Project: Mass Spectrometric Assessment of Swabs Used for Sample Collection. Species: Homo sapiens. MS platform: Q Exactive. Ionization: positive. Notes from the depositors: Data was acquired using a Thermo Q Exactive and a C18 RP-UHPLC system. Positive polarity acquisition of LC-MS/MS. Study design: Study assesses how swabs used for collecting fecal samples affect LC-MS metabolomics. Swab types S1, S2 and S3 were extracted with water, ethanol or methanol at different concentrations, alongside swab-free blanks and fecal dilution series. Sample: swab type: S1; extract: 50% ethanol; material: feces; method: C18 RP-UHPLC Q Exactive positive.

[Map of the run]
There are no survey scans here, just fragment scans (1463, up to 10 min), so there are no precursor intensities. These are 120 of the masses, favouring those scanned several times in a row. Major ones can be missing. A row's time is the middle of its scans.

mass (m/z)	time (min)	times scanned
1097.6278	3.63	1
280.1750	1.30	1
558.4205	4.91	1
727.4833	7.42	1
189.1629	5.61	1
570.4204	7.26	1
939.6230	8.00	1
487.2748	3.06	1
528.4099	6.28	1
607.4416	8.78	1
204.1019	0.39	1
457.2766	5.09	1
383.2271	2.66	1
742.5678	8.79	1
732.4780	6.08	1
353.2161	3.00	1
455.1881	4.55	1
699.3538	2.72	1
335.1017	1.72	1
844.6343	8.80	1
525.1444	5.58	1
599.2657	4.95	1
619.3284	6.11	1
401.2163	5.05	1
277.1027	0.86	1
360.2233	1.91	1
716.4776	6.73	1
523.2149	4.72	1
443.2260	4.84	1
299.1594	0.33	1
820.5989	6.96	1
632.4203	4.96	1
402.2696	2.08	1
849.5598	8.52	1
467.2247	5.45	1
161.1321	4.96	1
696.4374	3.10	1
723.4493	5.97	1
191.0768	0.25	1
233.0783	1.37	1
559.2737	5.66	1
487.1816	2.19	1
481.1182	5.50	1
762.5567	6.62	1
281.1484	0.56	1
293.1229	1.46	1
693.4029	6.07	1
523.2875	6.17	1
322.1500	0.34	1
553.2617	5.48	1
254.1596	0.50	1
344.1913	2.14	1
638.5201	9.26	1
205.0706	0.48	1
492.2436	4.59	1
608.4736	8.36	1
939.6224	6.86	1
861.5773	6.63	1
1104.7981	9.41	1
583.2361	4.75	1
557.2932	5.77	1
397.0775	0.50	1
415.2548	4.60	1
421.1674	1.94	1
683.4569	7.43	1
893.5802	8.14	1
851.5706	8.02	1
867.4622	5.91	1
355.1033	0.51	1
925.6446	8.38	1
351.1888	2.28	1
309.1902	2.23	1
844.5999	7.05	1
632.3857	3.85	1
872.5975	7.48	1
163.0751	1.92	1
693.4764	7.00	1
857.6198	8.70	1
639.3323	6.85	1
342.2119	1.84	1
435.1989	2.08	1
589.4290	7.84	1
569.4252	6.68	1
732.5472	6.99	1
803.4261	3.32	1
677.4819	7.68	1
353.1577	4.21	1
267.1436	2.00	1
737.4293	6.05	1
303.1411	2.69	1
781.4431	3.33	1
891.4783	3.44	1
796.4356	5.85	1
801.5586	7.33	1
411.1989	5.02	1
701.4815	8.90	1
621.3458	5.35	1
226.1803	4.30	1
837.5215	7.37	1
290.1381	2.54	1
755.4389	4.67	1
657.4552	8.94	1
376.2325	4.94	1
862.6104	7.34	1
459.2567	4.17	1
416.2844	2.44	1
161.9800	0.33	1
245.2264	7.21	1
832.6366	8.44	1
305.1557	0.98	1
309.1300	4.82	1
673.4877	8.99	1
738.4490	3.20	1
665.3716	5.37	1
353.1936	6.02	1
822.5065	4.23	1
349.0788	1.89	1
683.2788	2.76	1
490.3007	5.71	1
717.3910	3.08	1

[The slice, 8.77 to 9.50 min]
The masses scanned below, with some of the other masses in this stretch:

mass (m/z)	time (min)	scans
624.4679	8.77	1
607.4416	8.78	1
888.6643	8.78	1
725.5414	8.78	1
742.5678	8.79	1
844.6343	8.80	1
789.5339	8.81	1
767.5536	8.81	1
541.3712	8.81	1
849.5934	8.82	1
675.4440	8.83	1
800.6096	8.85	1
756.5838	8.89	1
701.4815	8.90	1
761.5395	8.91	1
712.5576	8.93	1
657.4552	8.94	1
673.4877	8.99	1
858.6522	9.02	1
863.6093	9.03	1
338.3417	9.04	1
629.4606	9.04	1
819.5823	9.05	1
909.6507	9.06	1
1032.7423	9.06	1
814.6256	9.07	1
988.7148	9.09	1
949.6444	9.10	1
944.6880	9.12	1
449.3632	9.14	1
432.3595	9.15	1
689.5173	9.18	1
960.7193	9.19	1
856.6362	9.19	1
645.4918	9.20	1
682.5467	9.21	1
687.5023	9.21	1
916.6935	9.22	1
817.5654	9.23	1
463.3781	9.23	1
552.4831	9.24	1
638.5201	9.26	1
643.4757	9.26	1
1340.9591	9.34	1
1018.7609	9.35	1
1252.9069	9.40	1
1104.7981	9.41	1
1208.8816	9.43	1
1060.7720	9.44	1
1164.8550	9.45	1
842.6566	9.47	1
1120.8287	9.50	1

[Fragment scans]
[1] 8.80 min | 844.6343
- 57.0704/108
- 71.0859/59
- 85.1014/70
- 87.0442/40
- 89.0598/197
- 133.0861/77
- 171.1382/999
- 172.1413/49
Small ions: 171.1382 C10H19O2+, 89.0598 C4H9O2+, 85.1014 C6H13+, 71.0859 C5H11+, 57.0704 C4H9+. No formula scored well. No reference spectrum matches.

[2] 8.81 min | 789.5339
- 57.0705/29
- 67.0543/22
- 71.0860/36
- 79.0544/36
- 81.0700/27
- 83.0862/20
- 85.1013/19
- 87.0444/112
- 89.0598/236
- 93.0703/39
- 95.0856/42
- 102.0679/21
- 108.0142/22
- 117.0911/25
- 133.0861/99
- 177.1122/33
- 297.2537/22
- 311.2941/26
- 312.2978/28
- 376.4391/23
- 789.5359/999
Small ions: 117.0911 C6H13O2+, 95.0856 C7H11+, 93.0703 C7H9+, 89.0598 C4H9O2+, 87.0444 C4H7O2+, 85.1013 C6H13+, 83.0862 C6H11+, 81.0700 C6H9+, 79.0544 C6H7+, 71.0860 C5H11+, 67.0543 C5H7+, 57.0705 C4H9+. No formula scored well. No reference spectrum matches.

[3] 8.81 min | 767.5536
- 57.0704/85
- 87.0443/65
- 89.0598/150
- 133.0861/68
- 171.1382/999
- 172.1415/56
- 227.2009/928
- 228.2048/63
Small ions: 171.1382 C10H19O2+, 89.0598 C4H9O2+, 87.0443 C4H7O2+, 57.0704 C4H9+. No formula scored well. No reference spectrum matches.

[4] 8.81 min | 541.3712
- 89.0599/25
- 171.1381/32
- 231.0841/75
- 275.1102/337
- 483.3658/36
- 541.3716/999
Likely CCCCCCCCCCCCCCCCCC(=O)OCCOCCOCCOCCOCC(=O)O or a close isomer (C28H54O8, [M+Na]+).
Fragment ions: 171.1381 C10H19O2+ | 231.0841 C8H16NaO6+ | 275.1102 C10H20NaO7+ | 483.3658 C26H52NaO6+ (C2H2O2 lost) | 541.3716 precursor

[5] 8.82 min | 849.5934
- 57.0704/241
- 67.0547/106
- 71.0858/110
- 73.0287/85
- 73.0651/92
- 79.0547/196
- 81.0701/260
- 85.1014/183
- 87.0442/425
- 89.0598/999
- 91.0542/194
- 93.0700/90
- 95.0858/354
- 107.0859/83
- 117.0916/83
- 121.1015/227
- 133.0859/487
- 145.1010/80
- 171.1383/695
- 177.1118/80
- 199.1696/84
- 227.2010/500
Small ions: 171.1383 C10H19O2+, 145.1010 C11H13+, 121.1015 C9H13+, 117.0916 C6H13O2+, 107.0859 C8H11+, 95.0858 C7H11+, 93.0700 C7H9+, 91.0542 C7H7+, 89.0598 C4H9O2+, 87.0442 C4H7O2+, 85.1014 C6H13+, 81.0701 C6H9+, 79.0547 C6H7+, 73.0651 C4H9O+, 73.0287 C3H5O2+, 71.0858 C5H11+, 67.0547 C5H7+, 57.0704 C4H9+. No formula scored well. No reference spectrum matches.

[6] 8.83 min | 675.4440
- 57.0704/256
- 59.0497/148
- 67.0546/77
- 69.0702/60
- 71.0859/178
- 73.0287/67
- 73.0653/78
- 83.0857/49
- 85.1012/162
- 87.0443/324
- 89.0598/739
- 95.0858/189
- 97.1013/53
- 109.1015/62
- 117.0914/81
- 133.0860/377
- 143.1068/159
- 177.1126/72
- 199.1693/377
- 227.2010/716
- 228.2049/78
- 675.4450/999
Likely formula C34H68O10 ([M+K]+, ion C34H68KO10+). Another ion of the same compound would help confirm this.
Fragment ions: 57.0704 C4H9+ | 59.0497 C3H7O+ | 67.0546 C5H7+ | 69.0702 C5H9+ | 71.0859 C5H11+ | 73.0287 C3H5O2+ | 73.0653 C4H9O+ | 83.0857 C6H11+ | 85.1012 C6H13+ | 87.0443 C4H7O2+ | 95.0858 C7H11+ | 97.1013 C7H13+ | 109.1015 C8H13+ | 117.0914 C6H13O2+ | 143.1068 C8H15O2+ | 199.1693 C12H23O2+ | 227.2010 C14H27O2+ | 675.4450 precursor

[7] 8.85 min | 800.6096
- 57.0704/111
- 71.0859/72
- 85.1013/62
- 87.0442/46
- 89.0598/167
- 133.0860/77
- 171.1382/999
Small ions: 171.1382 C10H19O2+, 89.0598 C4H9O2+, 85.1013 C6H13+, 71.0859 C5H11+, 57.0704 C4H9+. No formula scored well. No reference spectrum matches.

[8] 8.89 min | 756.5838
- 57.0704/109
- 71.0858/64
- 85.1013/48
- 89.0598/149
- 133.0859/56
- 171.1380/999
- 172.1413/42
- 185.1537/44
Small ions: 171.1380 C10H19O2+, 89.0598 C4H9O2+, 71.0858 C5H11+, 57.0704 C4H9+. No formula scored well. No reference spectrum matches.

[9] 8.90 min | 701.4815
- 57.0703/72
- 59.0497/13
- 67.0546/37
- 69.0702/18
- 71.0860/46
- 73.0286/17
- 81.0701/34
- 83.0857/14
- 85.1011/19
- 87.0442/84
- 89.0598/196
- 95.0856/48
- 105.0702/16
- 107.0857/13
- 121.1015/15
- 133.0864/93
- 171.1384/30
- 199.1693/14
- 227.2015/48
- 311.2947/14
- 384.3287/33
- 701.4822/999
Small ions: 171.1384 C10H19O2+, 121.1015 C9H13+, 107.0857 C8H11+, 105.0702 C8H9+, 95.0856 C7H11+, 89.0598 C4H9O2+, 87.0442 C4H7O2+, 85.1011 C6H13+, 83.0857 C6H11+, 81.0701 C6H9+, 73.0286 C3H5O2+, 71.0860 C5H11+, 69.0702 C5H9+, 67.0546 C5H7+, 59.0497 C3H7O+, 57.0703 C4H9+. Tentative formulas, best first: C38H69O11+ 0.43. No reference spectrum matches.

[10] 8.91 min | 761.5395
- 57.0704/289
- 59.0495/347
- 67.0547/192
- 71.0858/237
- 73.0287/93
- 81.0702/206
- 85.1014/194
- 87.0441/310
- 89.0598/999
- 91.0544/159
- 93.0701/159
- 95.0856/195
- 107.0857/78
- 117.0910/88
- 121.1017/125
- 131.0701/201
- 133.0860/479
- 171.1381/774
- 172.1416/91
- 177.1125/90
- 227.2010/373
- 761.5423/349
Small ions: 171.1381 C10H19O2+, 131.0701 C6H11O3+, 121.1017 C9H13+, 117.0910 C6H13O2+, 107.0857 C8H11+, 95.0856 C7H11+, 93.0701 C7H9+, 91.0544 C7H7+, 89.0598 C4H9O2+, 87.0441 C4H7O2+, 85.1014 C6H13+, 81.0702 C6H9+, 73.0287 C3H5O2+, 71.0858 C5H11+, 67.0547 C5H7+, 59.0495 C3H7O+, 57.0704 C4H9+. No formula scored well. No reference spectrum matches.

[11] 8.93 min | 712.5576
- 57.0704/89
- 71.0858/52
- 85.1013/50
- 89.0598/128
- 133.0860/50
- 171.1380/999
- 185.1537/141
Small ions: 171.1380 C10H19O2+, 89.0598 C4H9O2+, 85.1013 C6H13+, 71.0858 C5H11+, 57.0704 C4H9+. Tentative formulas, best first: C37H78NO11+ 0.13. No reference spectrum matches.

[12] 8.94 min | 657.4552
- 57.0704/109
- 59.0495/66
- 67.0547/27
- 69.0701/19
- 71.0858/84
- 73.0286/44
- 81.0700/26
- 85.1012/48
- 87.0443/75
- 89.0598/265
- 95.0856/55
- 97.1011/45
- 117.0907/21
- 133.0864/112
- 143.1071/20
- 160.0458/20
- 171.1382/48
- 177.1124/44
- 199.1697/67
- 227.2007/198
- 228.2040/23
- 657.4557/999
Likely formula C34H66O10 ([M+Na]+, ion C34H66NaO10+). Another ion of the same compound would help confirm this.
Fragment ions: 57.0704 C4H9+ | 59.0495 C3H7O+ | 67.0547 C5H7+ | 69.0701 C5H9+ | 71.0858 C5H11+ | 73.0286 C3H5O2+ | 81.0700 C6H9+ | 85.1012 C6H13+ | 87.0443 C4H7O2+ | 95.0856 C7H11+ | 97.1011 C7H13+ | 117.0907 C6H13O2+ | 143.1071 C8H15O2+ | 171.1382 C10H19O2+ | 199.1697 C12H23O2+ | 227.2007 C14H27O2+ | 657.4557 precursor

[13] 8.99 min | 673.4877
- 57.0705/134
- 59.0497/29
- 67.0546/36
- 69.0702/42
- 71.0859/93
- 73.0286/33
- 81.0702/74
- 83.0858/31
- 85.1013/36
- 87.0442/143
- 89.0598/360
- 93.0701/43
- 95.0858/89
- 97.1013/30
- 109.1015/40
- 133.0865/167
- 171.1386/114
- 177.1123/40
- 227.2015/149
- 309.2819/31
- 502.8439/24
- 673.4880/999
Tentative formulas, best first: C37H69O10+ 0.82. The first would be C37H68O10 as [M+H]+. If C37H69O10+: assigned product ions: 227.2015 C14H27O2+, 171.1386 C10H19O2+, 109.1015 C8H13+, 97.1013 C7H13+, 95.0858 C7H11+, 93.0701 C7H9+, 87.0442 C4H7O2+, 85.1013 C6H13+, 83.0858 C6H11+, 81.0702 C6H9+, 73.0286 C3H5O2+, 71.0859 C5H11+, 69.0702 C5H9+, 67.0546 C5H7+, 59.0497 C3H7O+, 57.0705 C4H9+. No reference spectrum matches.

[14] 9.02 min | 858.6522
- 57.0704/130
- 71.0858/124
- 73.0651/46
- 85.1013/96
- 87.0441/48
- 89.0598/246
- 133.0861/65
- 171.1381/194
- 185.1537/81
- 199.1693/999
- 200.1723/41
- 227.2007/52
Small ions: 171.1381 C10H19O2+, 89.0598 C4H9O2+, 85.1013 C6H13+, 71.0858 C5H11+, 57.0704 C4H9+. No formula scored well. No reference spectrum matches.

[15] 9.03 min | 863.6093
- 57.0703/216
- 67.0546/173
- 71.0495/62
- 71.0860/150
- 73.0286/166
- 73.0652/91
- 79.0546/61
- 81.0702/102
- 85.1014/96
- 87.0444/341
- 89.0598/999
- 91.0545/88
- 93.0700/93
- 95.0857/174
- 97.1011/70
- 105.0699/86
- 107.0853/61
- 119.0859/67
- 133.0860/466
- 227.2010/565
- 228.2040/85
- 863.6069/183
Small ions: 119.0859 C9H11+, 107.0853 C8H11+, 105.0699 C8H9+, 97.1011 C7H13+, 95.0857 C7H11+, 93.0700 C7H9+, 91.0545 C7H7+, 89.0598 C4H9O2+, 87.0444 C4H7O2+, 85.1014 C6H13+, 81.0702 C6H9+, 79.0546 C6H7+, 73.0652 C4H9O+, 73.0286 C3H5O2+, 71.0860 C5H11+, 71.0495 C4H7O+, 67.0546 C5H7+, 57.0703 C4H9+. No formula scored well. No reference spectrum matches.

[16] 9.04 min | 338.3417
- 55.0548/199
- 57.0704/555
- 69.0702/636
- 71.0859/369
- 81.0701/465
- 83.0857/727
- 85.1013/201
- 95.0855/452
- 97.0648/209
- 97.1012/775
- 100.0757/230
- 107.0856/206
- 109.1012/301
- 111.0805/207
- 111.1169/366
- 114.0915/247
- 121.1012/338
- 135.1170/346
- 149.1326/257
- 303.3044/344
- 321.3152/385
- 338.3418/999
Likely formula C22H43NO ([M+H]+, ion C22H44NO+).
Fragment ions: 55.0548 C4H7+ | 57.0704 C4H9+ | 69.0702 C5H9+ | 71.0859 C5H11+ | 81.0701 C6H9+ | 83.0857 C6H11+ | 85.1013 C6H13+ | 95.0855 C7H11+ | 97.0648 C6H9O+ | 97.1012 C7H13+ | 100.0757 C5H10NO+ | 107.0856 C8H11+ | 109.1012 C8H13+ | 111.0805 C7H11O+ | 111.1169 C8H15+ | 114.0915 C6H12NO+ | 121.1012 C9H13+ | 135.1170 C10H15+ | 149.1326 C11H17+ | 303.3044 C22H39+ (H2O + NH3 lost) | 321.3152 C22H41O+ (NH3 lost) | 338.3418 precursor

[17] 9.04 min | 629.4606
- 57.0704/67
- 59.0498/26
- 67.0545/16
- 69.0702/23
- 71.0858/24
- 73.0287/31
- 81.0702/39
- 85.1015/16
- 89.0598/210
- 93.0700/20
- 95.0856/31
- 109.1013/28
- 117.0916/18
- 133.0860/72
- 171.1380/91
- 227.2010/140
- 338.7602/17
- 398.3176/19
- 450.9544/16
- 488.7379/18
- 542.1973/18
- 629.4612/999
Best ion formula, uncertain: C33H66NaO9+. Another ion of the same compound would help confirm this.
Fragment ions: 57.0704 C4H9+ | 59.0498 C3H7O+ | 67.0545 C5H7+ | 69.0702 C5H9+ | 71.0858 C5H11+ | 73.0287 C3H5O2+ | 81.0702 C6H9+ | 85.1015 C6H13+ | 93.0700 C7H9+ | 95.0856 C7H11+ | 109.1013 C8H13+ | 117.0916 C6H13O2+ | 171.1380 C10H19O2+ | 227.2010 C14H27O2+ | 629.4612 precursor

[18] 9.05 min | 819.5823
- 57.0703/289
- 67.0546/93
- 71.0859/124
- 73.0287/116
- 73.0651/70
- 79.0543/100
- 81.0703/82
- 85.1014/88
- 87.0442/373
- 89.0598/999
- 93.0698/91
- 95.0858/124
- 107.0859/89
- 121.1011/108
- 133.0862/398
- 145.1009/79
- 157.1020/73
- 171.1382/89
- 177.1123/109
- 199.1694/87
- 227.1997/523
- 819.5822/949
Small ions: 171.1382 C10H19O2+, 145.1009 C11H13+, 121.1011 C9H13+, 107.0859 C8H11+, 95.0858 C7H11+, 93.0698 C7H9+, 89.0598 C4H9O2+, 87.0442 C4H7O2+, 85.1014 C6H13+, 81.0703 C6H9+, 79.0543 C6H7+, 73.0651 C4H9O+, 73.0287 C3H5O2+, 71.0859 C5H11+, 67.0546 C5H7+, 57.0703 C4H9+. No formula scored well. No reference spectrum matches.

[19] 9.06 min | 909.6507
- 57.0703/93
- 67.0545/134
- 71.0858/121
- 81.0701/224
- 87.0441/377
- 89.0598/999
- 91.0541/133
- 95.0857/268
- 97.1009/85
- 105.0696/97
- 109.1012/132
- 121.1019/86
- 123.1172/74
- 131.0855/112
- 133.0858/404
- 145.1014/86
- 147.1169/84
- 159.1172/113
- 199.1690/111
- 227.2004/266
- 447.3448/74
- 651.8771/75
Likely formula C46H94O15 ([M+Na]+, ion C46H94NaO15+). Another ion of the same compound would help confirm this.
Fragment ions: 57.0703 C4H9+ | 67.0545 C5H7+ | 71.0858 C5H11+ | 81.0701 C6H9+ | 87.0441 C4H7O2+ | 89.0598 C4H9O2+ | 91.0541 C7H7+ | 95.0857 C7H11+ | 97.1009 C7H13+ | 105.0696 C8H9+ | 109.1012 C8H13+ | 121.1019 C9H13+ | 123.1172 C9H15+ | 131.0855 C10H11+ | 145.1014 C11H13+ | 147.1169 C11H15+ | 159.1172 C12H15+ | 199.1690 C12H23O2+ | 227.2004 C14H27O2+

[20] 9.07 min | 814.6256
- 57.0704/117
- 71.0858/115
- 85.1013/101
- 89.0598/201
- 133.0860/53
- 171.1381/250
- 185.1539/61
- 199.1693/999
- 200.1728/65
Small ions: 171.1381 C10H19O2+, 89.0598 C4H9O2+, 85.1013 C6H13+, 71.0858 C5H11+, 57.0704 C4H9+. No formula scored well. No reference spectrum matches.

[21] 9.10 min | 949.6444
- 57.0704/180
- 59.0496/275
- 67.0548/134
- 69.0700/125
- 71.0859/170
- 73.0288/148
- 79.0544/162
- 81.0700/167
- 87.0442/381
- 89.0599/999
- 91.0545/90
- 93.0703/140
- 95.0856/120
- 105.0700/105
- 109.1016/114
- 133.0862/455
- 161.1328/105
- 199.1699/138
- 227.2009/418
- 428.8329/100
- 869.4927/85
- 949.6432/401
Likely formula C48H94O16 ([M+Na]+, ion C48H94NaO16+). Another ion of the same compound would help confirm this.
Fragment ions: 57.0704 C4H9+ | 59.0496 C3H7O+ | 67.0548 C5H7+ | 69.0700 C5H9+ | 71.0859 C5H11+ | 73.0288 C3H5O2+ | 79.0544 C6H7+ | 81.0700 C6H9+ | 87.0442 C4H7O2+ | 89.0599 C4H9O2+ | 91.0545 C7H7+ | 93.0703 C7H9+ | 95.0856 C7H11+ | 105.0700 C8H9+ | 109.1016 C8H13+ | 161.1328 C12H17+ | 199.1699 C12H23O2+ | 227.2009 C14H27O2+ | 949.6432 precursor

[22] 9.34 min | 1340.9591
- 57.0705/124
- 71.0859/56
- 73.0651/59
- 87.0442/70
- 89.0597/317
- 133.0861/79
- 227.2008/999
Small ions: 89.0597 C4H9O2+, 87.0442 C4H7O2+, 73.0651 C4H9O+, 71.0859 C5H11+, 57.0705 C4H9+. No formula scored well. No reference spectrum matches.

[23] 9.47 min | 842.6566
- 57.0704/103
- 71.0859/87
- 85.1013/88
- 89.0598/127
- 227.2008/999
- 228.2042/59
[M+NH4]+ of C44H88O13; a weak lead is CCCCCCCCCCCC(=O)OCCOCCOCCOCCOCCOCCOCCOCCOCCOCCOCCOCCCCCCCCCC or something close to it.
Fragment ions: 57.0704 C4H9+ | 71.0859 C5H11+ | 85.1013 C6H13+ | 227.2008 C14H27O2+

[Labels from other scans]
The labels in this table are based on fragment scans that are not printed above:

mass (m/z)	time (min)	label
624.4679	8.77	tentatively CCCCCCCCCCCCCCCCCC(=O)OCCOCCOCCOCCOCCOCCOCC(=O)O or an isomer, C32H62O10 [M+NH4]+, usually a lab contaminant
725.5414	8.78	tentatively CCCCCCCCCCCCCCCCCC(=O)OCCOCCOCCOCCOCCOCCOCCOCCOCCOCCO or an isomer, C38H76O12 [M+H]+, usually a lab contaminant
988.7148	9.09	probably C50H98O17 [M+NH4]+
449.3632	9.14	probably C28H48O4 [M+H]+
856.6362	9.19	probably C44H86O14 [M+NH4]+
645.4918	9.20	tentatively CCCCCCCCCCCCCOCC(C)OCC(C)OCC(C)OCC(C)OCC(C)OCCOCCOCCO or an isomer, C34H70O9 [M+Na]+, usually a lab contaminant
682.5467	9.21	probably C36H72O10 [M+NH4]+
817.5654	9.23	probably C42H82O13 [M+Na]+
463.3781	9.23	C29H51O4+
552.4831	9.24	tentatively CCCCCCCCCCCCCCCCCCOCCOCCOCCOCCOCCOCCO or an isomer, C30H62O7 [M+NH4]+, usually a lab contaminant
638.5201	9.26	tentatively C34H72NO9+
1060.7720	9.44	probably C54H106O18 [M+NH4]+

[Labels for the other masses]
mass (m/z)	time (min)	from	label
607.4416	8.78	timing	probably [M+H]+ of the molecule that gives 624.4679 (C32H62O10), usually a lab contaminant
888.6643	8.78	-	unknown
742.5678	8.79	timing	probably [M+NH4]+ of the molecule that gives 725.5414 (C38H76O12), usually a lab contaminant
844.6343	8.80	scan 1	unknown
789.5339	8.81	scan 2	unknown
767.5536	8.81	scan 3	unknown
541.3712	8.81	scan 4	likely CCCCCCCCCCCCCCCCCC(=O)OCCOCCOCCOCCOCC(=O)O or an isomer, C28H54O8 [M+Na]+, usually a lab contaminant
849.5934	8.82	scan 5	unknown
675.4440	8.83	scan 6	probably C34H68O10 [M+K]+
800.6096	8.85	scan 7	unknown
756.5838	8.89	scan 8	unknown
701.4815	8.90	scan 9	unknown
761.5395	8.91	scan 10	unknown
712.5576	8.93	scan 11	unknown
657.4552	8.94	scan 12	probably C34H66O10 [M+Na]+
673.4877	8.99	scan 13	unknown
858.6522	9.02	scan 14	unknown
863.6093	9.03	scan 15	unknown
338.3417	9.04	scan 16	probably C22H43NO [M+H]+
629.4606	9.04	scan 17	tentatively C33H66NaO9+
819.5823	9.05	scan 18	unknown
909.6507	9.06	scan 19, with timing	probably C46H94O15 [M+Na]+, though it may just be [M+H-H2O]+ of the molecule that gives 949.6444 (C48H94O16)
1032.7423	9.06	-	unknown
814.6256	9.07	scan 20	unknown
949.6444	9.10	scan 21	probably C48H94O16 [M+Na]+
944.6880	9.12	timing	probably [M+NH4]+ of the molecule that gives 949.6444 (C48H94O16)
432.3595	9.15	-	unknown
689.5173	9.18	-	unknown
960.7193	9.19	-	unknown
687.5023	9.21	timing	probably [M+Na]+ of the molecule that gives 682.5467 (C36H72O10)
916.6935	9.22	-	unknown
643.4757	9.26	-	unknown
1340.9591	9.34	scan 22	unknown
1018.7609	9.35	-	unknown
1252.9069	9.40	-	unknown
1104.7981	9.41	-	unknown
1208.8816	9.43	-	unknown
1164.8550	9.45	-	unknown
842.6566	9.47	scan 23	tentatively CCCCCCCCCCCC(=O)OCCOCCOCCOCCOCCOCCOCCOCCOCCOCCOCCOCCCCCCCCCC or an isomer, C44H88O13 [M+NH4]+, usually a lab contaminant
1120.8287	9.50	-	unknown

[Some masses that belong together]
- At 8.77 min, 2 masses probably come from one molecule, tentatively CCCCCCCCCCCCCCCCCC(=O)OCCOCCOCCOCCOCCOCCOCC(=O)O or an isomer (C32H62O10), usually a lab contaminant: 624.4679 [M+NH4]+ and 607.4416 [M+H]+.
- At 8.78 min, 2 masses probably come from one molecule, tentatively CCCCCCCCCCCCCCCCCC(=O)OCCOCCOCCOCCOCCOCCOCCOCCOCCOCCO or an isomer (C38H76O12), usually a lab contaminant: 725.5414 [M+H]+ and 742.5678 [M+NH4]+.
- At 9.10 min, 2 masses probably come from one molecule, C48H94O16: 949.6444 [M+Na]+ and 944.6880 [M+NH4]+.
- At 9.21 min, 2 masses probably come from one molecule, C36H72O10: 682.5467 [M+NH4]+ and 687.5023 [M+Na]+.